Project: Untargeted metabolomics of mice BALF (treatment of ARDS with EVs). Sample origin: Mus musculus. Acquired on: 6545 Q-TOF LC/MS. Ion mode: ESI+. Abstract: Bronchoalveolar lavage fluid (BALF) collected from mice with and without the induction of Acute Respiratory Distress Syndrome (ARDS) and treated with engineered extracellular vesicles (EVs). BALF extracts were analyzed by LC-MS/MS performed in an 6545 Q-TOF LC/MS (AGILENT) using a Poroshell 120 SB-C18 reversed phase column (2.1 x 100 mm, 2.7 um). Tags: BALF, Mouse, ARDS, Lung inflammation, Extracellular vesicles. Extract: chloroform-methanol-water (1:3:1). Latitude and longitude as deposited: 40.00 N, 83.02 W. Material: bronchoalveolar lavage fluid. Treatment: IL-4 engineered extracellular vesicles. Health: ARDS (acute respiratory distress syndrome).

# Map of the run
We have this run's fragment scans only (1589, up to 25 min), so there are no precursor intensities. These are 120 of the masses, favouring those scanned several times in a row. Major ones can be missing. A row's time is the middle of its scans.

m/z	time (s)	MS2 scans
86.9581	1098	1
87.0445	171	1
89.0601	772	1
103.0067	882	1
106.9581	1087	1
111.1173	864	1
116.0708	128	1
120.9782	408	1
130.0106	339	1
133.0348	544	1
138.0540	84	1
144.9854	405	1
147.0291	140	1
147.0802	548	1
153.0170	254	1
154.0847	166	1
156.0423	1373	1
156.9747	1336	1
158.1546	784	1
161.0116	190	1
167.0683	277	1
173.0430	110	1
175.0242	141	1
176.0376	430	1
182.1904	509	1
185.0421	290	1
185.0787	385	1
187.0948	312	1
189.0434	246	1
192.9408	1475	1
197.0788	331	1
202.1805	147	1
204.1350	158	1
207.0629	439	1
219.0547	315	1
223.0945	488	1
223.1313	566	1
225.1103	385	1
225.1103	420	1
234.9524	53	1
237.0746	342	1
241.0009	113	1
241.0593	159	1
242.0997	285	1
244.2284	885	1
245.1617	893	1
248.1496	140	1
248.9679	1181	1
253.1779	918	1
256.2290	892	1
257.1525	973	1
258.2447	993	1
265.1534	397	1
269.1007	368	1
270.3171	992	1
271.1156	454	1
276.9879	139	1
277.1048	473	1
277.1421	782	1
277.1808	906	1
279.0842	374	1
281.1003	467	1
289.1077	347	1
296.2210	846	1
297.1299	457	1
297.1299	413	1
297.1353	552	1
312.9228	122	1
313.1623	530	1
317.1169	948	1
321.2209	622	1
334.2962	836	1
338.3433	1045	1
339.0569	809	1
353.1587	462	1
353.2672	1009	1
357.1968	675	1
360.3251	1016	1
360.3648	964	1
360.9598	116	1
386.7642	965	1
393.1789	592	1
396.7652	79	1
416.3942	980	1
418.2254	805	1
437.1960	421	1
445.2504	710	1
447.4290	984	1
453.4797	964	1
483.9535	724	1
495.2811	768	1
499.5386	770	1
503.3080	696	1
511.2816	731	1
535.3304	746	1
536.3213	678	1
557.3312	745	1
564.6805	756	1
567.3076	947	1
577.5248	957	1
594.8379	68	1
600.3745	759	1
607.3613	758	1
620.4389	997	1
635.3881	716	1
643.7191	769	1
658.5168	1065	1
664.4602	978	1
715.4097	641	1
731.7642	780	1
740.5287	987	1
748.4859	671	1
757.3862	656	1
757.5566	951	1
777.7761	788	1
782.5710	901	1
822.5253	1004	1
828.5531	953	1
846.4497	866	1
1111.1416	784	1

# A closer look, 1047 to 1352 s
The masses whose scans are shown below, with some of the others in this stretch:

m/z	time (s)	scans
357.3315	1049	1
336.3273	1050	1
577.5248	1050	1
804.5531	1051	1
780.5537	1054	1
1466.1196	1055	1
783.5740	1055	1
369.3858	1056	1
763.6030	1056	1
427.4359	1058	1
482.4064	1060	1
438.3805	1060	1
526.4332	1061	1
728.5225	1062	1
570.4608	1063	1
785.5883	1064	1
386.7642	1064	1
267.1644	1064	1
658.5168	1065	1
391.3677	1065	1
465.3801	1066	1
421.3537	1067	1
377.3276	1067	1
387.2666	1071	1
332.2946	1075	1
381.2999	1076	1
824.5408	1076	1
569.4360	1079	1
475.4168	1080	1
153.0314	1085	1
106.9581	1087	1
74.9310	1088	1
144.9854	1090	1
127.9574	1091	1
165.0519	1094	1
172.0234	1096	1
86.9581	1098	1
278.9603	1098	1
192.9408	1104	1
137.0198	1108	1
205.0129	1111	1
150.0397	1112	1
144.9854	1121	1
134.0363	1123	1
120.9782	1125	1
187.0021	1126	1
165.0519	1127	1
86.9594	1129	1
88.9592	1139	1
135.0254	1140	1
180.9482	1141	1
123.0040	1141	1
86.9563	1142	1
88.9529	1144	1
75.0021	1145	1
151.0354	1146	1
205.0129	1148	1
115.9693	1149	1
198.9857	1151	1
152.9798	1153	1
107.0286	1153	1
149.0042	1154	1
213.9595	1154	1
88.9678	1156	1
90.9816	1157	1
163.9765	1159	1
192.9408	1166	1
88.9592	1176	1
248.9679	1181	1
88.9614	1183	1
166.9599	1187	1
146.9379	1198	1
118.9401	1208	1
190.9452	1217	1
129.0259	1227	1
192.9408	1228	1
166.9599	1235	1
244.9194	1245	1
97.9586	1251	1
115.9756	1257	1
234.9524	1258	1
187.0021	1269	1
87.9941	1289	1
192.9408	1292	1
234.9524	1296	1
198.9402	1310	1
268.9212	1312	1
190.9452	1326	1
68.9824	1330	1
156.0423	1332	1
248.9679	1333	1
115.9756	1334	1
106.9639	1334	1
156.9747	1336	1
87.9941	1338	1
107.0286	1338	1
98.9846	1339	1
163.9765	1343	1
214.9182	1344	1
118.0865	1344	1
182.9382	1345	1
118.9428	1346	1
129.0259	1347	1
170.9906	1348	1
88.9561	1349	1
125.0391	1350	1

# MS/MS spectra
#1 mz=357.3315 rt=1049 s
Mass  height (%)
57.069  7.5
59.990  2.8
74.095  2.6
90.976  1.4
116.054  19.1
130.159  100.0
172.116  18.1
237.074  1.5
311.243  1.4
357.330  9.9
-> Likely formula C21H44N2S ([M+H]+, ion C21H45N2S+). Likely class: Thioureas.
Peak formulas, by exact mass:
- 57.069 C4H9+
- 116.054 C5H10NS+
- 130.159 C8H20N+
- 172.116 C9H18NS+
- 357.330 precursor
Structure candidates for C21H44N2S [M+H]+, most likely first:
- CCCCCCCCCCCCNC(=S)N(CCCC)CCCC (in silico) (22%)
- not listed (78%)

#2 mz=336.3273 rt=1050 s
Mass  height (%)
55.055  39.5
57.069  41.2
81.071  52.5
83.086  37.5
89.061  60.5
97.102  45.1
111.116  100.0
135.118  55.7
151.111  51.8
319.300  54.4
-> Best ion formula, uncertain: C22H42NO+.
Peak formulas, by exact mass:
- 55.055 C4H7+
- 57.069 C4H9+
- 81.071 C6H9+
- 83.086 C6H11+
- 97.102 C7H13+
- 111.116 C8H15+
- 135.118 C10H15+
- 151.111 C10H15O+
- 319.300 C22H39O+ (loss of NH3)

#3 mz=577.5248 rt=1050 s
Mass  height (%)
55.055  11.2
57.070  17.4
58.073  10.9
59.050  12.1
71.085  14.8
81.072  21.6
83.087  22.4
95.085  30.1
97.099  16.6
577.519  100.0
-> Best ion formula, uncertain: C37H69O4+.

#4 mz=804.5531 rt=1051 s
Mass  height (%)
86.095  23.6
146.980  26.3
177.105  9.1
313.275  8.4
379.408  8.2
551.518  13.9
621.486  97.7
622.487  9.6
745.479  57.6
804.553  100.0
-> Likely formula C44H80NO8P ([M+Na]+, ion C44H80NNaO8P+). Likely class: Glycerophospholipids.
Peak formulas, by exact mass:
- 313.275 C19H37O3+
- 745.479 C41H71NaO8P+ (loss of C3H9N)
- 804.553 precursor

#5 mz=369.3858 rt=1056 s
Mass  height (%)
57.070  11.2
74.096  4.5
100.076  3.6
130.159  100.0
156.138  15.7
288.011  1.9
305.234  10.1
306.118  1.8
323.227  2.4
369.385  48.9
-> Likely formula C23H48N2O ([M+H]+, ion C23H49N2O+). Likely class: Organic carbonic acids and derivatives.
Peak formulas, by exact mass:
- 57.070 C4H9+
- 74.096 C4H12N+
- 130.159 C8H20N+
- 156.138 C9H18NO+
- 369.385 precursor
Structure candidates for C23H48N2O [M+H]+, most likely first:
- CCCCCCCCCCCCCCNC(=O)N(CCCC)CCCC (in silico) (14%)
- not listed (86%)

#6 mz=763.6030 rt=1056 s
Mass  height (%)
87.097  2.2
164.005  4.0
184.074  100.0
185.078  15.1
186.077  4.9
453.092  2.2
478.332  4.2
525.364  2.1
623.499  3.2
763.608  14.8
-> Best ion formula, uncertain: C41H84N2O8P+.
Peak formulas, by exact mass:
- 184.074 C5H15NO4P+
- 186.077 C8H12NO4+
- 478.332 C24H49NO6P+

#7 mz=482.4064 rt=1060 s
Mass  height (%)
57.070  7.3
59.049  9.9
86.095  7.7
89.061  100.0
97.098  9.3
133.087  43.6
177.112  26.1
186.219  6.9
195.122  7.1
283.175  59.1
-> Likely formula C25H52O7 ([M+NH4]+, ion C25H56NO7+). Likely class: Organooxygen compounds.
Peak formulas, by exact mass:
- 57.070 C4H9+
- 59.049 C3H7O+
- 195.122 C8H19O5+
- 283.175 C12H27O7+
Structure candidates for C25H52O7 [M+NH4]+, most likely first:
- CCCCCCCCCCCCCOCCOCCOCCOCCOCCOCCO (50%)
- not listed (50%)

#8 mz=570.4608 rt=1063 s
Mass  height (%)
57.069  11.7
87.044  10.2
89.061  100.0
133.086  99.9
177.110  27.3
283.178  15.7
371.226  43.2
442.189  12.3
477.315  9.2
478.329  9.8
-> Likely formula C29H60O9 ([M+NH4]+, ion C29H64NO9+). Likely class: Organooxygen compounds.
Peak formulas, by exact mass:
- 57.069 C4H9+
- 87.044 C4H7O2+
- 89.061 C4H9O2+
- 133.086 C6H13O3+
- 371.226 C16H35O9+
Structure candidates for C29H60O9 [M+NH4]+, most likely first:
- CCCCCCCCCCCC(C)OCCOCCOCCOCCOCCOCCOCCOCCO (26%)
- CCCCCCCCCCCCCOCCOCCOCCOCCOCCOCCOCCOCCO (14%)
- CCCCCCCCCCC(CC)OCCOCCOCCOCCOCCOCCOCCOCCO (in silico) (4%)
- CCCCCCC(CCCCCC)OCCOCCOCCOCCOCCOCCOCCOCCO (in silico) (3%)
- not listed (53%)

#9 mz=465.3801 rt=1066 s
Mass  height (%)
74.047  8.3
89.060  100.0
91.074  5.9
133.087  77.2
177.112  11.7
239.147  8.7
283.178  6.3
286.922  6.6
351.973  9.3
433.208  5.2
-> Likely formula C25H52O7 ([M+H]+, ion C25H53O7+). Likely class: Organooxygen compounds.
Peak formulas, by exact mass:
- 283.178 C12H27O7+
Structure candidates for C25H52O7 [M+H]+, most likely first:
- CCCCCCCCCCCCCOCCOCCOCCOCCOCCOCCO (18%)
- CCCCCCCCCCCC(C)OCCOCCOCCOCCOCCOCCO (in silico) (9%)
- not listed (73%)

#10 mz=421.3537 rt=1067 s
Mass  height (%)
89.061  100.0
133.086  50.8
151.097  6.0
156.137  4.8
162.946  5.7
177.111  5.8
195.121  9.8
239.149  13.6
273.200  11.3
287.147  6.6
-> Likely formula C23H48O6 ([M+H]+, ion C23H49O6+). Likely class: Organooxygen compounds.
Peak formulas, by exact mass:
- 151.097 C6H15O4+
- 239.149 C10H23O6+
Structure candidates for C23H48O6 [M+H]+, most likely first:
- 2-[2-[2-[2-(2-tridecoxyethoxy)ethoxy]ethoxy]ethoxy]ethanol, CCCCCCCCCCCCCOCCOCCOCCOCCOCCO (16%)
- CCCCCCCCCCCC(C)OCCOCCOCCOCCOCCO (in silico) (8%)
- not listed (76%)

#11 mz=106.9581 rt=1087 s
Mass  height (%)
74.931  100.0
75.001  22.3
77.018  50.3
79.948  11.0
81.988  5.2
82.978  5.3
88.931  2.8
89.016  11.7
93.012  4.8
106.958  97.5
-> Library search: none. No formula scored well. Losses from the precursor: HCN to 79.948, CH4O to 74.931.

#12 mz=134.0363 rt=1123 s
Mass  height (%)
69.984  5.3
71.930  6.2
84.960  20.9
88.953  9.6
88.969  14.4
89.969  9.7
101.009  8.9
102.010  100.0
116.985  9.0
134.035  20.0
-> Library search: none. Tentative formulas, best first: C6H4N3O+, score 0.21. Losses from the precursor: CH4O to 102.010.

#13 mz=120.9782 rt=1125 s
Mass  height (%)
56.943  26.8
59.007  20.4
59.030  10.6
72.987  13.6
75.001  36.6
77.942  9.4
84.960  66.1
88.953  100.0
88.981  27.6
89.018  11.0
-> Likely inorganic or metal-containing ion.

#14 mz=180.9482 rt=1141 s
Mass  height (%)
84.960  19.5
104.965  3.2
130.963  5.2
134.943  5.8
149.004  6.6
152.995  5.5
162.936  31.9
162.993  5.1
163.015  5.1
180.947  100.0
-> Likely inorganic or metal-containing ion.

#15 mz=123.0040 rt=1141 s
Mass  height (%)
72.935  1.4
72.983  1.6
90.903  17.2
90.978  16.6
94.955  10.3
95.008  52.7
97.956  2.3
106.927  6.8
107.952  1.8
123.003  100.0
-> Likely inorganic or metal-containing ion.

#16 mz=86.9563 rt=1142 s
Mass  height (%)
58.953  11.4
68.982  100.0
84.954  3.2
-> Likely inorganic or metal-containing ion.

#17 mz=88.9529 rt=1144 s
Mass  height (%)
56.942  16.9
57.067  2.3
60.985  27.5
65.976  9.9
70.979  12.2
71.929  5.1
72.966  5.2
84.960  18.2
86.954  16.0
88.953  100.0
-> Likely inorganic or metal-containing ion.

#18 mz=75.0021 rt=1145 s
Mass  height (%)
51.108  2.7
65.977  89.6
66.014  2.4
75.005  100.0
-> Likely inorganic or metal-containing ion. A better scan would help confirm this.

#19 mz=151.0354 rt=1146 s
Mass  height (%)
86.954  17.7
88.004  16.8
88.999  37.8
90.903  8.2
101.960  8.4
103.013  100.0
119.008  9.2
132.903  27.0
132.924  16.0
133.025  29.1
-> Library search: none. Tentative formulas, best first: C3H7N2O5+, score 0.79. Top candidate: [M+H]+ of C3H6N2O5. Assuming C3H7N2O5+: assigned product ions: 133.025 C3H5N2O4+, 119.008 C2H3N2O4+, 103.013 C2H3N2O3+, 88.004 C2H2NO3+. Losses from the precursor: H2O to 133.025.

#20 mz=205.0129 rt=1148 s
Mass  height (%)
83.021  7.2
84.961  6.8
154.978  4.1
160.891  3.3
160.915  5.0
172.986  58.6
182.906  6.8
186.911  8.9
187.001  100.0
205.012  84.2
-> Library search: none. Tentative formulas, best first: C3H10O8P+, score 0.21. Losses from the precursor: CH4O to 172.986.

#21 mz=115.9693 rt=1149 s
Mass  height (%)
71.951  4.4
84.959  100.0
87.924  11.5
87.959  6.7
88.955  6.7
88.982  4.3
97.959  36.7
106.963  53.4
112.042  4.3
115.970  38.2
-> Likely inorganic or metal-containing ion.

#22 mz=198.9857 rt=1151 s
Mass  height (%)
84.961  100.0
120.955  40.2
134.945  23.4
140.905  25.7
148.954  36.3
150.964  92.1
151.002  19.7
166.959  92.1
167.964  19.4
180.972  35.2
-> Likely inorganic or metal-containing ion.

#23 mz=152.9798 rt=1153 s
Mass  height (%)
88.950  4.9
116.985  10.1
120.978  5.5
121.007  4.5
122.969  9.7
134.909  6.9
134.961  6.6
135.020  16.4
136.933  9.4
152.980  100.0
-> Likely inorganic or metal-containing ion.

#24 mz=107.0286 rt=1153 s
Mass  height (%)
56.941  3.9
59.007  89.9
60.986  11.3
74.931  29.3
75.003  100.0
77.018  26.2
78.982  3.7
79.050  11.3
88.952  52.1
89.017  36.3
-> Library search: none. No formula scored well. Losses from the precursor: H2O to 89.017, CH2O to 77.018, CH4O to 75.003, C2H6O to 60.986.

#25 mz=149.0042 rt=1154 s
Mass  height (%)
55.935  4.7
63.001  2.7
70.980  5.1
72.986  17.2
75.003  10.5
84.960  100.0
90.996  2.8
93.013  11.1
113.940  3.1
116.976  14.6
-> Likely inorganic or metal-containing ion.

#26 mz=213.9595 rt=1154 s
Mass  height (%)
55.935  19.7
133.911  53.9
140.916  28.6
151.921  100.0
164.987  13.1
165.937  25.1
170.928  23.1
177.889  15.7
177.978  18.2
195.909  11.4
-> Likely inorganic or metal-containing ion. A better scan would help confirm this.

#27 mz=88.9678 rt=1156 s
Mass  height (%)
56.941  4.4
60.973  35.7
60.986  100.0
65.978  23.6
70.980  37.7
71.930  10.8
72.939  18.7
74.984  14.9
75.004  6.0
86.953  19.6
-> Likely inorganic or metal-containing ion.

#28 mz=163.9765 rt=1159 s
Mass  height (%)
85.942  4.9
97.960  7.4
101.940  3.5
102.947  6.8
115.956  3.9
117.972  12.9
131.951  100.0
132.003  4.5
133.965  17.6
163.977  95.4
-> Likely inorganic or metal-containing ion.

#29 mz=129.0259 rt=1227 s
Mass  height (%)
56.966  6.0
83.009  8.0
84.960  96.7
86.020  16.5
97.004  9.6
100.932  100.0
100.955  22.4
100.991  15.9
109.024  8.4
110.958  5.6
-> Likely inorganic or metal-containing ion.

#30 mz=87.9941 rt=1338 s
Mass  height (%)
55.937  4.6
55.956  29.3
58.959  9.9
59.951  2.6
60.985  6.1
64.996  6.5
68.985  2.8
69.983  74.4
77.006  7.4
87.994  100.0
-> Likely inorganic or metal-containing ion.

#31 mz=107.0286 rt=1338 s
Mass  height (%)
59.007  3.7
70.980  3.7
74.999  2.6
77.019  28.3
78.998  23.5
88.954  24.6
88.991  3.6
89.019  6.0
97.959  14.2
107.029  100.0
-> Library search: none. No formula scored well. Losses from the precursor: H2O to 89.019, C2H4 to 78.998, CH2O to 77.019.

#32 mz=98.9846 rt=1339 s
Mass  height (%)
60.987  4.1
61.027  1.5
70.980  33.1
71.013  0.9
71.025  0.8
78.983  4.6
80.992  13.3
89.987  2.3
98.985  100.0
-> Likely inorganic or metal-containing ion.

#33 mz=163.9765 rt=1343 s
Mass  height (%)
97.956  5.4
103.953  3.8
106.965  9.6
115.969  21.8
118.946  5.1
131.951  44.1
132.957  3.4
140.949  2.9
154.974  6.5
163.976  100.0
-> Likely inorganic or metal-containing ion.

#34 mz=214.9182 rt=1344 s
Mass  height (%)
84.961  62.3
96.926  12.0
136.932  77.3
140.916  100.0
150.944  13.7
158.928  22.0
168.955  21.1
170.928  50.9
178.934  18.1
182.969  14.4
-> Likely inorganic or metal-containing ion.

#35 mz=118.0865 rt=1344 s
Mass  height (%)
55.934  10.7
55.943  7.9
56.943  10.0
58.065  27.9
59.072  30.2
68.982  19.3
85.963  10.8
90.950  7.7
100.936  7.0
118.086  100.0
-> Composition C5H12NO2+; not identified further.

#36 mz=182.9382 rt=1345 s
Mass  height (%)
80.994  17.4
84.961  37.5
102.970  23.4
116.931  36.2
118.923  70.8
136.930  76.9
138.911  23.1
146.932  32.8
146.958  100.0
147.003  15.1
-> Likely inorganic or metal-containing ion.

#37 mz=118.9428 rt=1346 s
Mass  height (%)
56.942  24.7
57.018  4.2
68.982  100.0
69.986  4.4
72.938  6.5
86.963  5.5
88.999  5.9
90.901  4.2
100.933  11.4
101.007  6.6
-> Likely inorganic or metal-containing ion.

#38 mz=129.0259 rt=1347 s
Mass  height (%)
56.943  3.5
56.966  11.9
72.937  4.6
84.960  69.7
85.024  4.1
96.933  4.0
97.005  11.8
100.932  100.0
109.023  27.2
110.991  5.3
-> Likely inorganic or metal-containing ion.

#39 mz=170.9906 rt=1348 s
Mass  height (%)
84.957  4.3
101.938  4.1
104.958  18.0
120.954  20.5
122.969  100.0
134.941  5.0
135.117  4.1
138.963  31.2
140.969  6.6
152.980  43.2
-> Likely inorganic or metal-containing ion.

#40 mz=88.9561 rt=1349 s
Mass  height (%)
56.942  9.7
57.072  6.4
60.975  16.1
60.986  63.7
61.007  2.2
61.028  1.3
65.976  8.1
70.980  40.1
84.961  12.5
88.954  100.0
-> Likely inorganic or metal-containing ion.

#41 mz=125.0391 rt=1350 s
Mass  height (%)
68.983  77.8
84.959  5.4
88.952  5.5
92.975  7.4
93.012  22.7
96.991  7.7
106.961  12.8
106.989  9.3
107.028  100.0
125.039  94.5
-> Reads as aluminium adduct ion (AlC2H10O4+).

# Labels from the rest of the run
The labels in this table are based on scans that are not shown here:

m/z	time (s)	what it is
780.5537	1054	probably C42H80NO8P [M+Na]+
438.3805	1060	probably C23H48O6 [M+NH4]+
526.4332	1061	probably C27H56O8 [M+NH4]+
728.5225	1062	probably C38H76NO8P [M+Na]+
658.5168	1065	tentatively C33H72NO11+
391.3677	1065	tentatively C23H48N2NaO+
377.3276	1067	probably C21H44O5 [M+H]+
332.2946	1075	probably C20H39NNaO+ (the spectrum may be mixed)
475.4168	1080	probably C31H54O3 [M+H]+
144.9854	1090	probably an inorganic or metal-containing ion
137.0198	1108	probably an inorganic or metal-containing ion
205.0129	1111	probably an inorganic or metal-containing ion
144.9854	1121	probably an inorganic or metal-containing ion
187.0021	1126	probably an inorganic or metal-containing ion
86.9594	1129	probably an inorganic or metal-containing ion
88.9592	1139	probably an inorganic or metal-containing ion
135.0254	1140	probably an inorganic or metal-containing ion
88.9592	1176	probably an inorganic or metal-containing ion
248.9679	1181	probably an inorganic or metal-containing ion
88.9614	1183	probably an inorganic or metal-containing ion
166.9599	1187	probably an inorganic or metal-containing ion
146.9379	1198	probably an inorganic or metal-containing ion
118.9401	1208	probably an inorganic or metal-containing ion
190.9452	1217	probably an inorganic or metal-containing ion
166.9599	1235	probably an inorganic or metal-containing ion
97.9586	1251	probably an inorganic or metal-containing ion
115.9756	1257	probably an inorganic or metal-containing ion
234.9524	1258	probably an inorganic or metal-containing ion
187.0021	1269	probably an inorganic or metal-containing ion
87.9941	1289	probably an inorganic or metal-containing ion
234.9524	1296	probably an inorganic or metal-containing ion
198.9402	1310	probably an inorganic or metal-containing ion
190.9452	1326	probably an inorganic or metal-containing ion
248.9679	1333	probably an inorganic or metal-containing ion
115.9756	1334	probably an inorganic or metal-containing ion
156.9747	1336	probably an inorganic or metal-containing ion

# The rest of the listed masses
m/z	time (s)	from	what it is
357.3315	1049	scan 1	probably C21H44N2S [M+H]+
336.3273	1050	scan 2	tentatively C22H42NO+
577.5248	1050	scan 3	tentatively C37H69O4+
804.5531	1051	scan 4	probably C44H80NO8P [M+Na]+
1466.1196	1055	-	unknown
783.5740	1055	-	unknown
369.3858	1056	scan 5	probably C23H48N2O [M+H]+
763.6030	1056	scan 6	tentatively C41H84N2O8P+
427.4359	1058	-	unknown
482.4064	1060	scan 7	probably C25H52O7 [M+NH4]+
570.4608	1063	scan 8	probably C29H60O9 [M+NH4]+
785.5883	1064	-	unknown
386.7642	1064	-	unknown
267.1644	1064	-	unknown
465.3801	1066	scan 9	probably C25H52O7 [M+H]+
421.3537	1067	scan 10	probably C23H48O6 [M+H]+
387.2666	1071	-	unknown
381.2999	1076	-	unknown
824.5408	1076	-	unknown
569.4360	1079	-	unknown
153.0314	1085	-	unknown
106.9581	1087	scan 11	unknown
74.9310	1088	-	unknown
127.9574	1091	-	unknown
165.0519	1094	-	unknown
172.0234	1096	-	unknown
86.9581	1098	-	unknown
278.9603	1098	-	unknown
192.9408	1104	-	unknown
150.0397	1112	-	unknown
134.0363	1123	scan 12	unknown
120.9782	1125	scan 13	probably an inorganic or metal-containing ion
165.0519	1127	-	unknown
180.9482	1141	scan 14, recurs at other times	probably an inorganic or metal-containing ion (perhaps background, or a peak's tail)
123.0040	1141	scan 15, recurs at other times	probably an inorganic or metal-containing ion (perhaps background, or a peak's tail)
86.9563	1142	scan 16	probably an inorganic or metal-containing ion
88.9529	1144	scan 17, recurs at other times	probably an inorganic or metal-containing ion (perhaps background, or a peak's tail)
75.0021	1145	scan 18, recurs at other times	probably an inorganic or metal-containing ion (perhaps background, or a peak's tail)
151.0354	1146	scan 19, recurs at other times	unknown (perhaps background, or a peak's tail)
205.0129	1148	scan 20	unknown
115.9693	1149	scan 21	probably an inorganic or metal-containing ion
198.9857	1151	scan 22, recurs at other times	probably an inorganic or metal-containing ion (perhaps background, or a peak's tail)
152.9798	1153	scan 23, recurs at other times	probably an inorganic or metal-containing ion (perhaps background, or a peak's tail)
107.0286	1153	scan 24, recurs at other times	unknown (perhaps background, or a peak's tail)
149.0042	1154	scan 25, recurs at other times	probably an inorganic or metal-containing ion (perhaps background, or a peak's tail)
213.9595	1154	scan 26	probably an inorganic or metal-containing ion
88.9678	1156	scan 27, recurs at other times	probably an inorganic or metal-containing ion (perhaps background, or a peak's tail)
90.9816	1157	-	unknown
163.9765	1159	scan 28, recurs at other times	probably an inorganic or metal-containing ion (perhaps background, or a peak's tail)
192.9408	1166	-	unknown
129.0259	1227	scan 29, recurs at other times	probably an inorganic or metal-containing ion (perhaps background, or a peak's tail)
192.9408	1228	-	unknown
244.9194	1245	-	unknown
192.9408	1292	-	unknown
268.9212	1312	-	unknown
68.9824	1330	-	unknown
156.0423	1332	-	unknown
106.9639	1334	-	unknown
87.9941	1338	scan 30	probably an inorganic or metal-containing ion
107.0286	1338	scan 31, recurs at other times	unknown (perhaps background, or a peak's tail)
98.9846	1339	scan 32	probably an inorganic or metal-containing ion
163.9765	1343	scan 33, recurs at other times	probably an inorganic or metal-containing ion (perhaps background, or a peak's tail)
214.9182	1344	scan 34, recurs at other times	probably an inorganic or metal-containing ion (perhaps background, or a peak's tail)
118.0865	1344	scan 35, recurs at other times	probably C5H12NO2+ (perhaps background, or a peak's tail)
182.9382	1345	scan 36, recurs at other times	probably an inorganic or metal-containing ion (perhaps background, or a peak's tail)
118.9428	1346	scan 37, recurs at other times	probably an inorganic or metal-containing ion (perhaps background, or a peak's tail)
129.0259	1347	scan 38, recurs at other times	probably an inorganic or metal-containing ion (perhaps background, or a peak's tail)
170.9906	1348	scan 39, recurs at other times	probably an inorganic or metal-containing ion (perhaps background, or a peak's tail)
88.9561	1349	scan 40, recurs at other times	probably an inorganic or metal-containing ion (perhaps background, or a peak's tail)
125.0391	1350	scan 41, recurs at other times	probably an aluminium adduct ion (perhaps background, or a peak's tail)